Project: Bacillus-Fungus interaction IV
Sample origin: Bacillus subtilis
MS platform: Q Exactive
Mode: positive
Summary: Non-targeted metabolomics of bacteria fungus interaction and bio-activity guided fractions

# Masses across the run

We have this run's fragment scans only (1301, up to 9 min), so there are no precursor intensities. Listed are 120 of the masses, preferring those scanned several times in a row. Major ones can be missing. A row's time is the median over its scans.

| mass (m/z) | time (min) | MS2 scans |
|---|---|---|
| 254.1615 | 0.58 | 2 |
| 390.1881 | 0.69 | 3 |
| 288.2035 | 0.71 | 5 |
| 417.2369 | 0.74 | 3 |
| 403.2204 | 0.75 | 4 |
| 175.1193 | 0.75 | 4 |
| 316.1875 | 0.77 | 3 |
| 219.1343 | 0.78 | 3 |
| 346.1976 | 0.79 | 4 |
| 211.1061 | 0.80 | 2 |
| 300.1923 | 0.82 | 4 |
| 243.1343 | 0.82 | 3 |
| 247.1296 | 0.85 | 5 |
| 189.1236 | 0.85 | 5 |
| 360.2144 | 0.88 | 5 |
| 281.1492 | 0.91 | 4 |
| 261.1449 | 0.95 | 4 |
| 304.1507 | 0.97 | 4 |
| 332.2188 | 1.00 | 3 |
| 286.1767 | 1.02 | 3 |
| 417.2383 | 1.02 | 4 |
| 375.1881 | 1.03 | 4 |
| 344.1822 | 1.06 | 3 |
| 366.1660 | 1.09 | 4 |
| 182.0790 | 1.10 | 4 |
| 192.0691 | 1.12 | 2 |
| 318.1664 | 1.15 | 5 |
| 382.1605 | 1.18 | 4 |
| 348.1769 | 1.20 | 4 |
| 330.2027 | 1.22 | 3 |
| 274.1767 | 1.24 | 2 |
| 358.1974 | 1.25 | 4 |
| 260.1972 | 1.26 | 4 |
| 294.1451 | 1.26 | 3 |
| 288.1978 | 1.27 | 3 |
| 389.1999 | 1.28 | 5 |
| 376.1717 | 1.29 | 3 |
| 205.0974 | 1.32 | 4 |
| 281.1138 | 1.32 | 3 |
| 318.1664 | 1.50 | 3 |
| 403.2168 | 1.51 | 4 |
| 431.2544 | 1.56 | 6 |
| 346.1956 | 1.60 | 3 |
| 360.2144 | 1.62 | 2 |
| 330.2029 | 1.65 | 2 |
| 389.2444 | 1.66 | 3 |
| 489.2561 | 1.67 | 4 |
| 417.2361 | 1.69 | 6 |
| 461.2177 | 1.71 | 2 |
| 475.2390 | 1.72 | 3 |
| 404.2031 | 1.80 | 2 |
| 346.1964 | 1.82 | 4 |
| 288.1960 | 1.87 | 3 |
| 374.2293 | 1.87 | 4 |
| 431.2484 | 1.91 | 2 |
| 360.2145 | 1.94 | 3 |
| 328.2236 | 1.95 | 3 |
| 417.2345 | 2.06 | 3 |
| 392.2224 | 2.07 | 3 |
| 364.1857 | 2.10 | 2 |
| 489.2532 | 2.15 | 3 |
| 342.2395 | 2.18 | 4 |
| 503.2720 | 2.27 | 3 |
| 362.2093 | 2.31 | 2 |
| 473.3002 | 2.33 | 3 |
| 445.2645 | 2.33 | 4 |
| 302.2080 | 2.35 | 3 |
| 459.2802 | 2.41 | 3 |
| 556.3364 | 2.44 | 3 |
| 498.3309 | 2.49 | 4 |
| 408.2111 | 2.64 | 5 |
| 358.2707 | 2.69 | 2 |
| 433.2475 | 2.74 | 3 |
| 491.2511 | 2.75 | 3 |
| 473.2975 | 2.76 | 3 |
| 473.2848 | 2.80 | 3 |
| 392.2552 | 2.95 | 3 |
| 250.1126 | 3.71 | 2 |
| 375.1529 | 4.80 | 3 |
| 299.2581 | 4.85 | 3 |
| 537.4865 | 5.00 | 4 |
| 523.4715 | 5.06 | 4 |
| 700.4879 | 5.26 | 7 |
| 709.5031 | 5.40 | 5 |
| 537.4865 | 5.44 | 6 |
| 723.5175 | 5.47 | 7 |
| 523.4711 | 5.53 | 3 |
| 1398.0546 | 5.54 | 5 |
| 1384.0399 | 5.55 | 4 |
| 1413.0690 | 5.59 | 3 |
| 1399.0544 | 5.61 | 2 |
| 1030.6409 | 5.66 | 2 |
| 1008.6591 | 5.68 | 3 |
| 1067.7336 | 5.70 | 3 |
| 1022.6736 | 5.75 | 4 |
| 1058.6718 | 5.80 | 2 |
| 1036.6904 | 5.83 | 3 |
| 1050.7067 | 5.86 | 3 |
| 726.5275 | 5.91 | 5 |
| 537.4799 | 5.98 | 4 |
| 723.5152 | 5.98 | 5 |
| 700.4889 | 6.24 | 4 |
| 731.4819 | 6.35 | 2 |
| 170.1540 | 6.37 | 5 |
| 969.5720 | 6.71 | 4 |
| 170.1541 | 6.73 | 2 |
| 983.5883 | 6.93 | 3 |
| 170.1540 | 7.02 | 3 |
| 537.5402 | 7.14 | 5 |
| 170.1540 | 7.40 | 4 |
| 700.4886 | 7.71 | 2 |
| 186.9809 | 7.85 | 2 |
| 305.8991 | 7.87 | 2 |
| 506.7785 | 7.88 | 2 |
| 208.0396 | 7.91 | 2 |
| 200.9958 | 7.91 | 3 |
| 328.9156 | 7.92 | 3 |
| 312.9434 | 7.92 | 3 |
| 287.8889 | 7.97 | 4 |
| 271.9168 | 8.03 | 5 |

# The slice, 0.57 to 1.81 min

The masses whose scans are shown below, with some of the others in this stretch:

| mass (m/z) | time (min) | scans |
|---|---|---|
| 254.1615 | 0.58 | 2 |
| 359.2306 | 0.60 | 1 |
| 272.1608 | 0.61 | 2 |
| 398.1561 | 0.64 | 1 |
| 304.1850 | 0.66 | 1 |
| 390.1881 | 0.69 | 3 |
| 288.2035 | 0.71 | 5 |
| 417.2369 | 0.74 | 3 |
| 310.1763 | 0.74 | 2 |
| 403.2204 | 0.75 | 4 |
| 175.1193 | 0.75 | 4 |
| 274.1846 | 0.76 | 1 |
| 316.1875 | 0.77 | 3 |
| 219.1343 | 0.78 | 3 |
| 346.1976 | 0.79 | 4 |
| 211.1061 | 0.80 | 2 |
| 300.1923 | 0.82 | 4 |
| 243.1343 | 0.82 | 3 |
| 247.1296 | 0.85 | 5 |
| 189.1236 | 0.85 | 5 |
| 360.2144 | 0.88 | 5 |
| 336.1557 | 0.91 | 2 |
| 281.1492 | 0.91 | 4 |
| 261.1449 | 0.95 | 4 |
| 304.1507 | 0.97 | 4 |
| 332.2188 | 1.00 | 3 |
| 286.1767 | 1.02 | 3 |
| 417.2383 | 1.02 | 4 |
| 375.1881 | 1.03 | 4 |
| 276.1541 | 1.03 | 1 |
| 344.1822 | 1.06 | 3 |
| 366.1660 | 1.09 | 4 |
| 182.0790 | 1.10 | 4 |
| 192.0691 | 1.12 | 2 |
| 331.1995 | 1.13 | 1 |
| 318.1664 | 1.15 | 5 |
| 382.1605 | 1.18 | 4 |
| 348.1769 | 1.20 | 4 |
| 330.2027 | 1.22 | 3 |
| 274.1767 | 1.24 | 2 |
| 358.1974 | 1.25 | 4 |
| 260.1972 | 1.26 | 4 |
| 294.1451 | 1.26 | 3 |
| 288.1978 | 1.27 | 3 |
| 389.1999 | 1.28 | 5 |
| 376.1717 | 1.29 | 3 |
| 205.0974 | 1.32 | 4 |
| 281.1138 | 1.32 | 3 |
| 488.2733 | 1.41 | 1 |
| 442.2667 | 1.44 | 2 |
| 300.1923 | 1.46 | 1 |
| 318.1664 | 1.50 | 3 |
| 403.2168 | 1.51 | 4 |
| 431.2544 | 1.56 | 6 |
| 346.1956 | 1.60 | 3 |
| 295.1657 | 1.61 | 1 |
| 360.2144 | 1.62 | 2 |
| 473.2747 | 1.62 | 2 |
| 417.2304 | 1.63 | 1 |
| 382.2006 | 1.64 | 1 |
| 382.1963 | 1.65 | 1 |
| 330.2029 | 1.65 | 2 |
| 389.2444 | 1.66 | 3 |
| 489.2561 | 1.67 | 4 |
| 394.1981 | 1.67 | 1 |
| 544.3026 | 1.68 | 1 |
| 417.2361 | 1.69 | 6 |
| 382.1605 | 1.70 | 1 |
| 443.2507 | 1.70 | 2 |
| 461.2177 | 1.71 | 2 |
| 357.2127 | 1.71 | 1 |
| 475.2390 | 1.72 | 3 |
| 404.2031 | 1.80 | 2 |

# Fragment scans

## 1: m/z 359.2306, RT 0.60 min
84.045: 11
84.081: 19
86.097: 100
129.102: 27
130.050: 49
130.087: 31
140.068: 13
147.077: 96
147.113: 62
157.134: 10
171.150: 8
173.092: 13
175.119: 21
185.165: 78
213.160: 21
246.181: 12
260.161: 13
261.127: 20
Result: C16H31N4O5+; most likely C16H30N4O5 as [M+H]+. No structure assigned. Class: Polypeptides.
Fragment ions:
  m/z 84.045 C4H6NO+
  m/z 84.081 C5H10N+
  m/z 86.097 C5H12N+
  m/z 129.102 C6H13N2O+
  m/z 130.050 C5H8NO3+
  m/z 130.087 C6H12NO2+
  m/z 147.077 C5H11N2O3+
  m/z 147.113 C6H15N2O2+
  m/z 157.134 C8H17N2O+
  m/z 171.150 C9H19N2O+
  m/z 173.092 C7H13N2O3+
  m/z 175.119 C6H15N4O2+
  m/z 185.165 C10H21N2O+
  m/z 213.160 C11H21N2O2+
  m/z 246.181 C11H24N3O3+
  m/z 260.161 C11H22N3O4+ loss of C5H9NO

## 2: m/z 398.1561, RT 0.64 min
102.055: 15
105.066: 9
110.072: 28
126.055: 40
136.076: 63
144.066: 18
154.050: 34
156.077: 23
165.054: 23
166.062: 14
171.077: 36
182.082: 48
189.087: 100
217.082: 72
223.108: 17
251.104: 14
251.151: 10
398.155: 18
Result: C17H24N3O8+; most likely C17H23N3O8 as [M+H]+. No structure assigned.
Fragment ions:
  m/z 102.055 C4H8NO2+
  m/z 105.066 C3H9N2O2+
  m/z 110.072 C5H8N3+
  m/z 126.055 C6H8NO2+
  m/z 136.076 C8H10NO+
  m/z 144.066 C6H10NO3+
  m/z 154.050 C7H8NO3+
  m/z 156.077 C6H10N3O2+
  m/z 165.054 C9H9O3+
  m/z 166.062 C7H8N3O2+
  m/z 171.077 C7H11N2O3+
  m/z 182.082 C9H12NO3+
  m/z 189.087 C7H13N2O4+
  m/z 217.082 C8H13N2O5+
  m/z 223.108 C11H15N2O3+
  m/z 251.104 C12H15N2O4+
  m/z 251.151 C14H21NO3+•
  m/z 398.155 C17H24N3O8+ (precursor)
Possible structures for C17H23N3O8 [M+H]+ (probability):
  Ser-Glu-Tyr, NC(CO)C(=O)NC(CCC(=O)O)C(=O)NC(Cc1ccc(O)cc1)C(=O)O, p=0.49
  something else, p=0.51

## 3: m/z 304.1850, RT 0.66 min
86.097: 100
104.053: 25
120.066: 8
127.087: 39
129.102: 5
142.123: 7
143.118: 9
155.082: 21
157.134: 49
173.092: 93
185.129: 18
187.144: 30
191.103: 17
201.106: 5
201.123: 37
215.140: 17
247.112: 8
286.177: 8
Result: C13H26N3O5+; most likely C13H25N3O5 as [M+H]+. No structure assigned. Class: Polypeptides.
Fragment ions:
  m/z 86.097 C5H12N+
  m/z 120.066 C4H10NO3+
  m/z 127.087 C6H11N2O+
  m/z 129.102 C6H13N2O+
  m/z 142.123 C8H16NO+
  m/z 143.118 C7H15N2O+
  m/z 155.082 C7H11N2O2+
  m/z 157.134 C8H17N2O+
  m/z 173.092 C7H13N2O3+
  m/z 185.129 C9H17N2O2+
  m/z 187.144 C9H19N2O2+
  m/z 191.103 C7H15N2O4+
  m/z 201.123 C9H17N2O3+
  m/z 215.140 C10H19N2O3+ loss of C3H7NO2
  m/z 286.177 C13H24N3O4+ loss of H2O

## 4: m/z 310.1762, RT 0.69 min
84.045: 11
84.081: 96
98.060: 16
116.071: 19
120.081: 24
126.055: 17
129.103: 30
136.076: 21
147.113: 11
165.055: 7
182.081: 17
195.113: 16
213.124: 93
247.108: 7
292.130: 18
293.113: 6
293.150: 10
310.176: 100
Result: C15H24N3O4+; most likely C15H23N3O4 as [M+H]+. No structure assigned.
Fragment ions:
  m/z 84.045 C4H6NO+
  m/z 84.081 C5H10N+
  m/z 98.060 C5H8NO+
  m/z 116.071 C5H10NO2+
  m/z 120.081 C8H10N+
  m/z 126.055 C6H8NO2+
  m/z 129.103 C6H13N2O+
  m/z 136.076 C8H10NO+
  m/z 147.113 C6H15N2O2+
  m/z 165.055 C9H9O3+
  m/z 182.081 C9H12NO3+
  m/z 195.113 C10H15N2O2+
  m/z 213.124 C10H17N2O3+ loss of C5H7NO
  m/z 247.108 C13H15N2O3+
  m/z 293.150 C15H21N2O4+ loss of NH3
  m/z 310.176 C15H24N3O4+ (precursor)
Possible structures for C15H23N3O4 [M+H]+ (probability):
  Pro-Pro-Pro, O=C(O)C1CCCN1C(=O)C1CCCN1C(=O)C1CCCN1, p=0.48
  H-Lys-Tyr-OH, NCCCCC(N)C(=O)NC(Cc1ccc(O)cc1)C(=O)O, p=0.03
  something else, p=0.49

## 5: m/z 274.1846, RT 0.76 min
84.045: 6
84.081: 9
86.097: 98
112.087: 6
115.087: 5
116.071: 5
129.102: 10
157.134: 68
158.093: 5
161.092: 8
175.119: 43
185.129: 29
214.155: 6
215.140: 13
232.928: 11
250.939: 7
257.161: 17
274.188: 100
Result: By mass alone: 116.071 C5H10NO2+, 86.097 C5H12N+, 84.081 C5H10N+, 84.045 C4H6NO+. Possible markers: 86.097 (leucine or isoleucine immonium).

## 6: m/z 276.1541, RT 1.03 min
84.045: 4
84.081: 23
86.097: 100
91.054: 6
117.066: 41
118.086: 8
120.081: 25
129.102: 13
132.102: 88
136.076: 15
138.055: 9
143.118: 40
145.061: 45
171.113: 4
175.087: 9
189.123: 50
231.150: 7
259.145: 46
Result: C11H22N3O5+; most likely C11H21N3O5 as [M+H]+. No structure assigned. Class: Carboxylic acids and derivatives.
Fragment ions:
  m/z 84.045 C4H6NO+
  m/z 84.081 C5H10N+
  m/z 86.097 C5H12N+
  m/z 91.054 C7H7+
  m/z 117.066 C4H9N2O2+
  m/z 118.086 C5H12NO2+
  m/z 120.081 C8H10N+
  m/z 129.102 C6H13N2O+
  m/z 132.102 C6H14NO2+
  m/z 136.076 C8H10NO+
  m/z 138.055 C7H8NO2+
  m/z 143.118 C7H15N2O+
  m/z 145.061 C5H9N2O3+
  m/z 171.113 C8H15N2O2+
  m/z 175.087 C10H11N2O+
  m/z 189.123 C8H17N2O3+ loss of C3H5NO2
Possible structures for C11H21N3O5 [M+H]+ (probability):
  Ser-Gly-Leu, CC(C)CC(NC(=O)CNC(=O)C(N)CO)C(=O)O, p=0.28
  Ser-Gly-Ile, CCC(C)C(NC(=O)CNC(=O)C(N)CO)C(=O)O, p=0.09
  something else, p=0.63

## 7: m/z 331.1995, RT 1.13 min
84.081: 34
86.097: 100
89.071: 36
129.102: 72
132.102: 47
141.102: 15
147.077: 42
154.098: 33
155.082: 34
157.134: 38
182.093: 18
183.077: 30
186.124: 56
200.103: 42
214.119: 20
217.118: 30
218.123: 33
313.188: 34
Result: C14H27N4O5+; most likely C14H26N4O5 as [M+H]+. No structure assigned.
Fragment ions:
  m/z 84.081 C5H10N+
  m/z 86.097 C5H12N+
  m/z 89.071 C3H9N2O+
  m/z 129.102 C6H13N2O+
  m/z 132.102 C6H14NO2+
  m/z 141.102 C7H13N2O+
  m/z 147.077 C5H11N2O3+
  m/z 154.098 C7H12N3O+
  m/z 155.082 C7H11N2O2+
  m/z 157.134 C8H17N2O+
  m/z 182.093 C8H12N3O2+
  m/z 183.077 C8H11N2O3+
  m/z 186.124 C8H16N3O2+
  m/z 200.103 C8H14N3O3+
  m/z 214.119 C9H16N3O3+
  m/z 217.118 C9H17N2O4+
  m/z 313.188 C14H25N4O4+ loss of H2O

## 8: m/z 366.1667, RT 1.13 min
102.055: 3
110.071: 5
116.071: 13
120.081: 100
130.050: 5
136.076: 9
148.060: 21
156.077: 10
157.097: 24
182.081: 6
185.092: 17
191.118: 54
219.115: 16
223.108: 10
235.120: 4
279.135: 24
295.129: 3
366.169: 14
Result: C17H24N3O6+; most likely C17H23N3O6 as [M+H]+. No structure assigned.
Fragment ions:
  m/z 110.071 C5H8N3+
  m/z 116.071 C5H10NO2+
  m/z 120.081 C8H10N+
  m/z 130.050 C5H8NO3+
  m/z 136.076 C8H10NO+
  m/z 148.060 C5H10NO4+
  m/z 156.077 C6H10N3O2+
  m/z 157.097 C7H13N2O2+
  m/z 182.081 C9H12NO3+
  m/z 185.092 C8H13N2O3+
  m/z 191.118 C11H15N2O+
  m/z 223.108 C11H15N2O3+
  m/z 279.135 C14H19N2O4+ loss of C3H5NO2
  m/z 366.169 C17H24N3O6+ (precursor)

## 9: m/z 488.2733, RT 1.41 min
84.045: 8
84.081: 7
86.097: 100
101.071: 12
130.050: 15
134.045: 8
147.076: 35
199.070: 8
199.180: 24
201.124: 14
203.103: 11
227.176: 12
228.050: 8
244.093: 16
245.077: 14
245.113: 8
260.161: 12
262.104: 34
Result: C21H38N5O8+; most likely C21H37N5O8 as [M+H]+. No structure assigned.
Fragment ions:
  m/z 84.045 C4H6NO+
  m/z 84.081 C5H10N+
  m/z 86.097 C5H12N+
  m/z 101.071 C4H9N2O+
  m/z 130.050 C5H8NO3+
  m/z 134.045 C4H8NO4+
  m/z 147.076 C5H11N2O3+
  m/z 199.180 C11H23N2O+
  m/z 201.124 C9H17N2O3+
  m/z 203.103 C8H15N2O4+
  m/z 227.176 C12H23N2O2+
  m/z 228.050 C9H10NO6+
  m/z 244.093 C9H14N3O5+
  m/z 245.077 C9H13N2O6+
  m/z 245.113 C10H17N2O5+
  m/z 260.161 C11H22N3O4+
  m/z 262.104 C9H16N3O6+

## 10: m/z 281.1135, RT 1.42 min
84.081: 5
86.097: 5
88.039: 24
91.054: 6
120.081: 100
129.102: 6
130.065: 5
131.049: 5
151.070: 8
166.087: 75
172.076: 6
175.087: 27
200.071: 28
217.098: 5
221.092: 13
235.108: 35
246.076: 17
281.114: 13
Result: Neutral formula C13H16N2O5 ([M+H]+); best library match Asp-Phe, SMILES NC(CC(=O)O)C(=O)NC(Cc1ccccc1)C(=O)O. Compound class: Organic acids and derivatives / Carboxylic acids and derivatives.
Fragment ions:
  m/z 88.039 C3H6NO2+
  m/z 91.054 C7H7+ benzyl/tropylium
  m/z 120.081 C8H10N+ phenylalanine immonium
  m/z 130.065 C9H8N+
  m/z 131.049 C9H7O+
  m/z 166.087 C9H12NO2+ (*NC(Cc1ccccc1)C(=O)O)
  m/z 172.076 C11H10NO+
  m/z 175.087 C10H11N2O+
  m/z 200.071 C12H10NO2+
  m/z 217.098 C12H13N2O2+ loss of CH2O2 + H2O
  m/z 221.092 C11H13N2O3+ (*C(N)C(=O)NC(Cc1ccccc1)C(=O)O)
  m/z 235.108 C12H15N2O3+ loss of CH2O2
  m/z 246.076 C13H12NO4+ loss of H2O + NH3
  m/z 281.114 C13H17N2O5+ (precursor)

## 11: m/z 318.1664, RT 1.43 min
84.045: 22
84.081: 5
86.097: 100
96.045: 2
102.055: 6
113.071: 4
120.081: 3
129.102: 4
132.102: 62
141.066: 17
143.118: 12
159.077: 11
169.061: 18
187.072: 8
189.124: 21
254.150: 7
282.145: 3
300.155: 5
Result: C13H24N3O6+; most likely C13H23N3O6 as [M+H]+. No structure assigned. Class: Carboxylic acids and derivatives.
Fragment ions:
  m/z 84.045 C4H6NO+
  m/z 84.081 C5H10N+
  m/z 86.097 C5H12N+
  m/z 102.055 C4H8NO2+
  m/z 132.102 C6H14NO2+
  m/z 141.066 C6H9N2O2+
  m/z 143.118 C7H15N2O+
  m/z 159.077 C6H11N2O3+
  m/z 169.061 C7H9N2O3+
  m/z 187.072 C7H11N2O4+
  m/z 189.124 C8H17N2O3+
  m/z 254.150 C12H20N3O3+ loss of CH2O2 + H2O
  m/z 300.155 C13H22N3O5+ loss of H2O
Possible structures for C13H23N3O6 [M+H]+ (probability):
  Glu-Gly-Leu, CC(C)CC(NC(=O)CNC(=O)C(N)CCC(=O)O)C(=O)O, p=0.16
  Glu-Gly-Ile, CCC(C)C(NC(=O)CNC(=O)C(N)CCC(=O)O)C(=O)O, p=0.08
  something else, p=0.76

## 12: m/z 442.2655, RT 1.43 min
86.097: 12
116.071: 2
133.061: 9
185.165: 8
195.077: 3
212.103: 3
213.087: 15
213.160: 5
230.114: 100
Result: C20H36N5O6+; most likely C20H35N5O6 as [M+H]+. No structure assigned.
Fragment ions:
  m/z 86.097 C5H12N+
  m/z 133.061 C4H9N2O3+
  m/z 185.165 C10H21N2O+
  m/z 213.087 C9H13N2O4+
  m/z 213.160 C11H21N2O2+
  m/z 230.114 C9H16N3O4+
Possible structures for C20H35N5O6 [M+H]+ (probability):
  CCC(C)C(N)C(=O)NC(C(=O)N1CCCC1C(=O)NC(CC(N)=O)C(=O)O)C(C)C (in silico), p=0.10
  CC(C)CC(N)C(=O)NC(C(=O)N1CCCC1C(=O)NC(CC(N)=O)C(=O)O)C(C)C (in silico), p=0.07
  something else, p=0.83

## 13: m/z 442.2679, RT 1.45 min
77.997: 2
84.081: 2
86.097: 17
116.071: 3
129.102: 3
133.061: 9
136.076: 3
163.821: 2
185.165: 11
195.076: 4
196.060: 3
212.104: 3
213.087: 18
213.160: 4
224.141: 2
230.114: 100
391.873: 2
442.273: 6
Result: C20H36N5O6+; most likely C20H35N5O6 as [M+H]+. No structure assigned.
Fragment ions:
  m/z 86.097 C5H12N+
  m/z 133.061 C4H9N2O3+
  m/z 185.165 C10H21N2O+
  m/z 213.087 C9H13N2O4+
  m/z 230.114 C9H16N3O4+
Possible structures for C20H35N5O6 [M+H]+ (probability):
  CCC(C)C(N)C(=O)NC(C(=O)N1CCCC1C(=O)NC(CC(N)=O)C(=O)O)C(C)C (in silico), p=0.10
  CC(C)CC(N)C(=O)NC(C(=O)N1CCCC1C(=O)NC(CC(N)=O)C(=O)O)C(C)C (in silico), p=0.07
  something else, p=0.83

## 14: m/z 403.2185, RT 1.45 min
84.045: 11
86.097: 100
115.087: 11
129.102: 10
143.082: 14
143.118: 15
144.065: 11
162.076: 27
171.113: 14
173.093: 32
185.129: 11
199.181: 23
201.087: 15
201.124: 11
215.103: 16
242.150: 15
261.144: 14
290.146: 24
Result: Composition C17H31N4O7+; not identified further. This ion alone may not settle the call.
Fragment ions:
  m/z 84.045 C4H6NO+
  m/z 86.097 C5H12N+
  m/z 115.087 C5H11N2O+
  m/z 129.102 C6H13N2O+
  m/z 143.082 C6H11N2O2+
  m/z 143.118 C7H15N2O+
  m/z 144.065 C6H10NO3+
  m/z 162.076 C6H12NO4+
  m/z 171.113 C8H15N2O2+
  m/z 173.093 C7H13N2O3+
  m/z 185.129 C9H17N2O2+
  m/z 199.181 C11H23N2O+
  m/z 201.087 C8H13N2O4+
  m/z 201.124 C9H17N2O3+
  m/z 215.103 C9H15N2O4+
  m/z 242.150 C11H20N3O3+
  m/z 261.144 C11H21N2O5+

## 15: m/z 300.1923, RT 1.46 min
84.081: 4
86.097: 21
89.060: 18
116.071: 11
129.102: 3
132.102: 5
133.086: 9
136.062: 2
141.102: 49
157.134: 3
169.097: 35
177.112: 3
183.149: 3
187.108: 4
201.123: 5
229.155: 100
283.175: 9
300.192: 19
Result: C14H26N3O4+; most likely C14H25N3O4 as [M+H]+. No structure assigned.
Fragment ions:
  m/z 86.097 C5H12N+
  m/z 116.071 C5H10NO2+
  m/z 132.102 C6H14NO2+
  m/z 141.102 C7H13N2O+
  m/z 169.097 C8H13N2O2+
  m/z 187.108 C8H15N2O3+
  m/z 201.123 C9H17N2O3+ loss of C5H9NO
  m/z 229.155 C11H21N2O3+ loss of C3H5NO
  m/z 300.192 C14H26N3O4+ (precursor)
Possible structures for C14H25N3O4 [M+H]+ (probability):
  Ala-Pro-Ile, CCC(C)C(NC(=O)C1CCCN1C(=O)C(C)N)C(=O)O, p=0.16
  Ala-Pro-Leu, CC(C)CC(NC(=O)C1CCCN1C(=O)C(C)N)C(=O)O, p=0.04
  something else, p=0.80

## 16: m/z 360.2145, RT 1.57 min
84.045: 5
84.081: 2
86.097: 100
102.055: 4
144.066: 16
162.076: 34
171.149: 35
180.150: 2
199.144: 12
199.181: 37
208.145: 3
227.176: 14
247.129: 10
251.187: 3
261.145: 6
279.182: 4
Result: Tentatively Leu-Val-Glu, CC(C)CC(N)C(=O)NC(C(=O)NC(CCC(=O)O)C(=O)O)C(C)C or a related isomer (C16H29N3O6, [M+H]+).
Fragment ions:
  m/z 84.045 C4H6NO+
  m/z 86.097 C5H12N+
  m/z 144.066 C6H10NO3+
  m/z 162.076 C6H12NO4+
  m/z 171.149 C9H19N2O+
  m/z 199.144 C10H19N2O2+
  m/z 199.181 C11H23N2O+
  m/z 227.176 C12H23N2O2+
  m/z 247.129 C10H19N2O5+
  m/z 261.145 C11H21N2O5+ loss of C5H9NO
  m/z 279.182 C13H27O6+ loss of C3H3N3

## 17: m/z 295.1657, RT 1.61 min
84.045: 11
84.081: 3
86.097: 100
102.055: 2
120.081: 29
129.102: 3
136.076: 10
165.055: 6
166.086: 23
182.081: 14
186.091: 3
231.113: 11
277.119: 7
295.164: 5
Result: Tentatively H-Leu-Tyr-OH, CC(C)CC(N)C(=O)NC(Cc1ccc(O)cc1)C(=O)O or a related isomer (C15H22N2O4, [M+H]+). Class: Carboxylic acids and derivatives.
Fragment ions:
  m/z 84.045 C4H6NO+
  m/z 86.097 C5H12N+
  m/z 120.081 C8H10N+
  m/z 136.076 C8H10NO+
  m/z 165.055 C9H9O3+
  m/z 166.086 C9H12NO2+
  m/z 182.081 C9H12NO3+
  m/z 231.113 C13H15N2O2+
  m/z 295.164 C15H23N2O4+ (precursor)

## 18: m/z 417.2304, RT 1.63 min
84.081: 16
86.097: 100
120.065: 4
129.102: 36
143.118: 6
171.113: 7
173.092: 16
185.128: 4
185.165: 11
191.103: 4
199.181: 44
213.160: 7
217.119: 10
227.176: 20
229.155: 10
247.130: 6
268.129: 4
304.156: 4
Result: By mass alone: 173.092 C7H13N2O3+, 143.118 C7H15N2O+, 86.097 C5H12N+, 84.081 C5H10N+. Possible markers: 86.097 (leucine or isoleucine immonium), 84.081 (lysine or pipecolate immonium).

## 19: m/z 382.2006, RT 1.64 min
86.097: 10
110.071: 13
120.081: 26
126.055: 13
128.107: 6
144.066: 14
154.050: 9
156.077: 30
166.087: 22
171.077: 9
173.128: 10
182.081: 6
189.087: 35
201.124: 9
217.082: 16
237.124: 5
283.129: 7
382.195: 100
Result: C18H28N3O6+; most likely C18H27N3O6 as [M+H]+. No structure assigned.
Fragment ions:
  m/z 86.097 C5H12N+
  m/z 110.071 C5H8N3+
  m/z 120.081 C8H10N+
  m/z 126.055 C6H8NO2+
  m/z 128.107 C7H14NO+
  m/z 144.066 C6H10NO3+
  m/z 154.050 C7H8NO3+
  m/z 156.077 C6H10N3O2+
  m/z 166.087 C9H12NO2+
  m/z 171.077 C7H11N2O3+
  m/z 173.128 C8H17N2O2+
  m/z 182.081 C9H12NO3+
  m/z 189.087 C7H13N2O4+
  m/z 201.124 C9H17N2O3+
  m/z 217.082 C8H13N2O5+
  m/z 237.124 C12H17N2O3+
  m/z 283.129 C13H19N2O5+ loss of C5H9NO
  m/z 382.195 C18H28N3O6+ (precursor)

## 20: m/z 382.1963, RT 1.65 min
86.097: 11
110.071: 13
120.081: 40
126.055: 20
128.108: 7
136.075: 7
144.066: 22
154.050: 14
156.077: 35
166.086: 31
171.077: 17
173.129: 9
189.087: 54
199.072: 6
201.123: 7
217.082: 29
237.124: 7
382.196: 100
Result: Comes out with scan 16, and the two masses fit one molecule, C16H29N3O6, as [M+H]+ there and [M+Na]+ here. Without that clue: C18H28N3O6+; most likely C18H27N3O6 as [M+H]+. No structure assigned. A better scan would help confirm this.
Fragment ions:
  m/z 86.097 C5H12N+
  m/z 110.071 C5H8N3+
  m/z 120.081 C8H10N+
  m/z 126.055 C6H8NO2+
  m/z 128.108 C7H14NO+
  m/z 136.075 C8H10NO+
  m/z 144.066 C6H10NO3+
  m/z 154.050 C7H8NO3+
  m/z 156.077 C6H10N3O2+
  m/z 166.086 C9H12NO2+
  m/z 171.077 C7H11N2O3+
  m/z 173.129 C8H17N2O2+
  m/z 189.087 C7H13N2O4+
  m/z 199.072 C8H11N2O4+
  m/z 201.123 C9H17N2O3+
  m/z 217.082 C8H13N2O5+
  m/z 237.124 C12H17N2O3+
  m/z 382.196 C18H28N3O6+ (precursor)

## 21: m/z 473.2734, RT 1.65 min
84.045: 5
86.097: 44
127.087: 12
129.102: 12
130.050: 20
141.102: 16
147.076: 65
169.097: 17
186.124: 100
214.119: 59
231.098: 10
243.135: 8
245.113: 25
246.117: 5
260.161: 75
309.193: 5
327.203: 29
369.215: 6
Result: C20H37N6O7+; most likely C20H36N6O7 as [M+H]+. No structure assigned. This ion alone may not settle the call.
Fragment ions:
  m/z 84.045 C4H6NO+
  m/z 86.097 C5H12N+
  m/z 127.087 C6H11N2O+
  m/z 129.102 C6H13N2O+
  m/z 130.050 C5H8NO3+
  m/z 141.102 C7H13N2O+
  m/z 147.076 C5H11N2O3+
  m/z 169.097 C8H13N2O2+
  m/z 186.124 C8H16N3O2+
  m/z 214.119 C9H16N3O3+
  m/z 245.113 C10H17N2O5+
  m/z 260.161 C11H22N3O4+
  m/z 309.193 C15H25N4O3+
  m/z 327.203 C15H27N4O4+

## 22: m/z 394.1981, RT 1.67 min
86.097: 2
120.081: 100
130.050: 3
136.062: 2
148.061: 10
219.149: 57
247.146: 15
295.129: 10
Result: Likely Val-Phe-Glu, CC(C)C(N)C(=O)NC(Cc1ccccc1)C(=O)NC(CCC(=O)O)C(=O)O or a close isomer (C19H27N3O6, [M+H]+). Class: Polypeptides.
Fragment ions:
  m/z 120.081 C8H10N+
  m/z 148.061 C5H10NO4+
  m/z 219.149 C13H19N2O+
  m/z 295.129 C14H19N2O5+ loss of C5H9NO

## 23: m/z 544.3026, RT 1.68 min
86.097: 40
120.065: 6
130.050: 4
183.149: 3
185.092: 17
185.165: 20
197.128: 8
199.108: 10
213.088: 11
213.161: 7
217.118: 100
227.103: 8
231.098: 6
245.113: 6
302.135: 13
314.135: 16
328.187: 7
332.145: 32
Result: Candidate ion formulas, none certain: C29H42N3O7+, score 0.15. By mass alone: 120.065 C4H10NO3+, 86.097 C5H12N+. Possible markers: 86.097 (leucine or isoleucine immonium).

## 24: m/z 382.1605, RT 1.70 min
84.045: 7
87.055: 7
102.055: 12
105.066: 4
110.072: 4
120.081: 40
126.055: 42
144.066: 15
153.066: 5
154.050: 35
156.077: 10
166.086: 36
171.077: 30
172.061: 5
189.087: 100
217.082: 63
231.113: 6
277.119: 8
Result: Likely Ser-Glu-Phe, NC(CO)C(=O)NC(CCC(=O)O)C(=O)NC(Cc1ccccc1)C(=O)O or a close isomer (C17H23N3O7, [M+H]+).
Fragment ions:
  m/z 84.045 C4H6NO+
  m/z 87.055 C3H7N2O+
  m/z 102.055 C4H8NO2+
  m/z 105.066 C3H9N2O2+
  m/z 120.081 C8H10N+
  m/z 126.055 C6H8NO2+
  m/z 144.066 C6H10NO3+
  m/z 153.066 C7H9N2O2+
  m/z 154.050 C7H8NO3+
  m/z 156.077 C6H10N3O2+
  m/z 166.086 C9H12NO2+
  m/z 171.077 C7H11N2O3+
  m/z 172.061 C7H10NO4+
  m/z 189.087 C7H13N2O4+
  m/z 217.082 C8H13N2O5+
  m/z 231.113 C13H15N2O2+
  m/z 277.119 C14H17N2O4+

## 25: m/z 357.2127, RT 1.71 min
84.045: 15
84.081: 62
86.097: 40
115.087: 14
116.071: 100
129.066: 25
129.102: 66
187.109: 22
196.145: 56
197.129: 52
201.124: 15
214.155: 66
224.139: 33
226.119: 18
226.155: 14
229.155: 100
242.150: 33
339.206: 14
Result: C16H29N4O5+; most likely C16H28N4O5 as [M+H]+. No structure assigned. A better scan would help confirm this.
Fragment ions:
  m/z 84.045 C4H6NO+
  m/z 84.081 C5H10N+
  m/z 86.097 C5H12N+
  m/z 115.087 C5H11N2O+
  m/z 116.071 C5H10NO2+
  m/z 129.066 C5H9N2O2+
  m/z 129.102 C6H13N2O+
  m/z 187.109 C8H15N2O3+
  m/z 196.145 C10H18N3O+
  m/z 197.129 C10H17N2O2+
  m/z 201.124 C9H17N2O3+
  m/z 214.155 C10H20N3O2+
  m/z 224.139 C11H18N3O2+
  m/z 226.119 C10H16N3O3+
  m/z 226.155 C11H20N3O2+
  m/z 229.155 C11H21N2O3+
  m/z 242.150 C11H20N3O3+

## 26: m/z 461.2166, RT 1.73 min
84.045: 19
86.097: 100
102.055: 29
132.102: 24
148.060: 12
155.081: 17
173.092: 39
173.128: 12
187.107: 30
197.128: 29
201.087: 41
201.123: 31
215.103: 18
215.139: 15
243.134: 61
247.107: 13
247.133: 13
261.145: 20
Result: Candidate ion formulas, none certain: C19H34N4O7P+, score 0.11. By mass alone: 173.092 C7H13N2O3+, 102.055 C4H8NO2+, 86.097 C5H12N+, 84.045 C4H6NO+. Possible markers: 86.097 (leucine or isoleucine immonium), 84.045 (glutamate or glutamine fragment).

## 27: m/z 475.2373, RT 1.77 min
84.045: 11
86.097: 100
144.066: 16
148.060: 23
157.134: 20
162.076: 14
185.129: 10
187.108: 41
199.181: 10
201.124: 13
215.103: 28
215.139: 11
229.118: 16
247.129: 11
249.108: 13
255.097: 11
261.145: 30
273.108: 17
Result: Ion formula probably C20H35N4O9+. A better scan would help confirm this.
Fragment ions:
  m/z 84.045 C4H6NO+
  m/z 86.097 C5H12N+
  m/z 144.066 C6H10NO3+
  m/z 148.060 C5H10NO4+
  m/z 157.134 C8H17N2O+
  m/z 162.076 C6H12NO4+
  m/z 185.129 C9H17N2O2+
  m/z 187.108 C8H15N2O3+
  m/z 199.181 C11H23N2O+
  m/z 201.124 C9H17N2O3+
  m/z 215.103 C9H15N2O4+
  m/z 215.139 C10H19N2O3+
  m/z 229.118 C10H17N2O4+
  m/z 247.129 C10H19N2O5+
  m/z 249.108 C9H17N2O6+
  m/z 255.097 C11H15N2O5+
  m/z 261.145 C11H21N2O5+
  m/z 273.108 C11H17N2O6+

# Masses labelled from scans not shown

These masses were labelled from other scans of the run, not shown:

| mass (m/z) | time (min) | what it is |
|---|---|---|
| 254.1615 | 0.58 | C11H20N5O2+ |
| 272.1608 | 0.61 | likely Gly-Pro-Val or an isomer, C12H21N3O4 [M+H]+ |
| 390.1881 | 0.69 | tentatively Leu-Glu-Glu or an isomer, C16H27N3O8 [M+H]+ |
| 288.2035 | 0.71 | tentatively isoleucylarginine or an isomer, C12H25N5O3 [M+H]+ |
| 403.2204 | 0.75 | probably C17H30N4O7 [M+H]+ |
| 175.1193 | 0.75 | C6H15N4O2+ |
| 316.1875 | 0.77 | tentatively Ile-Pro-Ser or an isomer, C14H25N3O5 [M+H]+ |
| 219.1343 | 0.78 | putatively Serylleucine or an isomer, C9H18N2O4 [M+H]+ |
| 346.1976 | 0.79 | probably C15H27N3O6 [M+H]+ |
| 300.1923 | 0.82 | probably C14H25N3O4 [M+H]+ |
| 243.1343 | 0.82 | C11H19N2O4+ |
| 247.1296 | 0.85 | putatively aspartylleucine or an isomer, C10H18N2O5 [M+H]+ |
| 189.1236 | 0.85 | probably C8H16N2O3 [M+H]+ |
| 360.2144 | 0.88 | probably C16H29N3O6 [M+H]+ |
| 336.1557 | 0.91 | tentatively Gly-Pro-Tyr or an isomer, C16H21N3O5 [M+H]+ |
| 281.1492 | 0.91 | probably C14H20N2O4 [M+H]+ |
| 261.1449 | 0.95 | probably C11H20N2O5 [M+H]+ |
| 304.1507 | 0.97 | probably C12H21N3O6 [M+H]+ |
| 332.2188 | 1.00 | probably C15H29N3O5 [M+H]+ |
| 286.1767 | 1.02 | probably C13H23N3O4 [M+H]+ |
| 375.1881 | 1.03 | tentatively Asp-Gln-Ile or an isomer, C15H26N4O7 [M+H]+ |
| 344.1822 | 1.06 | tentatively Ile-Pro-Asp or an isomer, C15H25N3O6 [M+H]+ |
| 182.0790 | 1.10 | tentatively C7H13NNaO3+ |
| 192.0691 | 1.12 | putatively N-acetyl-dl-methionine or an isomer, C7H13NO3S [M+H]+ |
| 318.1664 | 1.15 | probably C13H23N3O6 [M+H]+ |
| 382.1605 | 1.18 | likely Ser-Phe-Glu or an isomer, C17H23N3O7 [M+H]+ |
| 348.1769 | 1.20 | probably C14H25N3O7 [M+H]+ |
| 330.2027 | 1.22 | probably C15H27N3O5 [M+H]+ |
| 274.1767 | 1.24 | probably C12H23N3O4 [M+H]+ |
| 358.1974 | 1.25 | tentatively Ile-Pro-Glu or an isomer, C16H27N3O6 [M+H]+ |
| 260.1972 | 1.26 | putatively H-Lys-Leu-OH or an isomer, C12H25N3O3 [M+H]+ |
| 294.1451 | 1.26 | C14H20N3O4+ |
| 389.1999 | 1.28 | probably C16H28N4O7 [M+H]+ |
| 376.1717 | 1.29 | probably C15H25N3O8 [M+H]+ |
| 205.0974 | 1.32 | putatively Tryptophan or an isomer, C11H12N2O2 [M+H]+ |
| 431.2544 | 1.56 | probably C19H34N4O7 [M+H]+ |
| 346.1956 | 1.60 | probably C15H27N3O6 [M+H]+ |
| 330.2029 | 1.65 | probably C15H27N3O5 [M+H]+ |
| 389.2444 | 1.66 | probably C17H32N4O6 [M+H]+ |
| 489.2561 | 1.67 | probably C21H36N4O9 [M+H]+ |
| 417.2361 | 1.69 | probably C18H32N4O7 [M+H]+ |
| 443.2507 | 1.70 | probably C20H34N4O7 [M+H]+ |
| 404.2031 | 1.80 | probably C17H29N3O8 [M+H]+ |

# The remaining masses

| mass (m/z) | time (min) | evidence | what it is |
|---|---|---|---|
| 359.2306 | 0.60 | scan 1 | probably C16H30N4O5 [M+H]+ |
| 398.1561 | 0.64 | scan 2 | probably C17H23N3O8 [M+H]+ |
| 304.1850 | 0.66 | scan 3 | probably C13H25N3O5 [M+H]+ |
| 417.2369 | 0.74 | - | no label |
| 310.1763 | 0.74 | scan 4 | probably C15H23N3O4 [M+H]+ |
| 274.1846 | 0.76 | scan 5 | no label |
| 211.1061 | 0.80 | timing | probably [M+Na]+ of the molecule that gives 189.1236 (C8H16N2O3) |
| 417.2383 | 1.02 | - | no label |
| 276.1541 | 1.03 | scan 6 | probably C11H21N3O5 [M+H]+ |
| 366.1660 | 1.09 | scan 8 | probably C17H23N3O6 [M+H]+ |
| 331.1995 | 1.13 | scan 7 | probably C14H26N4O5 [M+H]+ |
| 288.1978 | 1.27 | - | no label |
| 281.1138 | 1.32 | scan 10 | putatively Asp-Phe, C13H16N2O5 [M+H]+ |
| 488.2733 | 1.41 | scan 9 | probably C21H37N5O8 [M+H]+ |
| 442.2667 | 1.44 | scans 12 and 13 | probably C20H35N5O6 [M+H]+ |
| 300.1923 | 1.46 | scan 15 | probably C14H25N3O4 [M+H]+ |
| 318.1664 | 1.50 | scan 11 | probably C13H23N3O6 [M+H]+ |
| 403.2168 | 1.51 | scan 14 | probably C17H31N4O7+ |
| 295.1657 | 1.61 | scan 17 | tentatively H-Leu-Tyr-OH or an isomer, C15H22N2O4 [M+H]+ |
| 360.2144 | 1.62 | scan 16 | tentatively Leu-Val-Glu or an isomer, C16H29N3O6 [M+H]+ |
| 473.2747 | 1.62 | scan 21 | probably C20H36N6O7 [M+H]+ |
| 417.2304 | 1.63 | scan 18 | no label |
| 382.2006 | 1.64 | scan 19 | probably C18H27N3O6 [M+H]+ |
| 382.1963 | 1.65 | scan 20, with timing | probably C18H27N3O6 [M+H]+, though it may just be [M+Na]+ of the molecule that gives 360.2144 (tentatively Leu-Val-Glu or an isomer) |
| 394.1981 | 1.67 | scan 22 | likely Val-Phe-Glu or an isomer, C19H27N3O6 [M+H]+ |
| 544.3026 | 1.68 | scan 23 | no label |
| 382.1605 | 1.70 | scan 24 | likely Ser-Glu-Phe or an isomer, C17H23N3O7 [M+H]+ |
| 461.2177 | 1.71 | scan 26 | no label |
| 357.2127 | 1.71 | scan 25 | probably C16H28N4O5 [M+H]+ |
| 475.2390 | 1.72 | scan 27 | tentatively C20H35N4O9+ |

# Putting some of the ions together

- At 0.85 min, 2 masses probably come from one molecule, C8H16N2O3: 189.1236 [M+H]+ and 211.1061 [M+Na]+.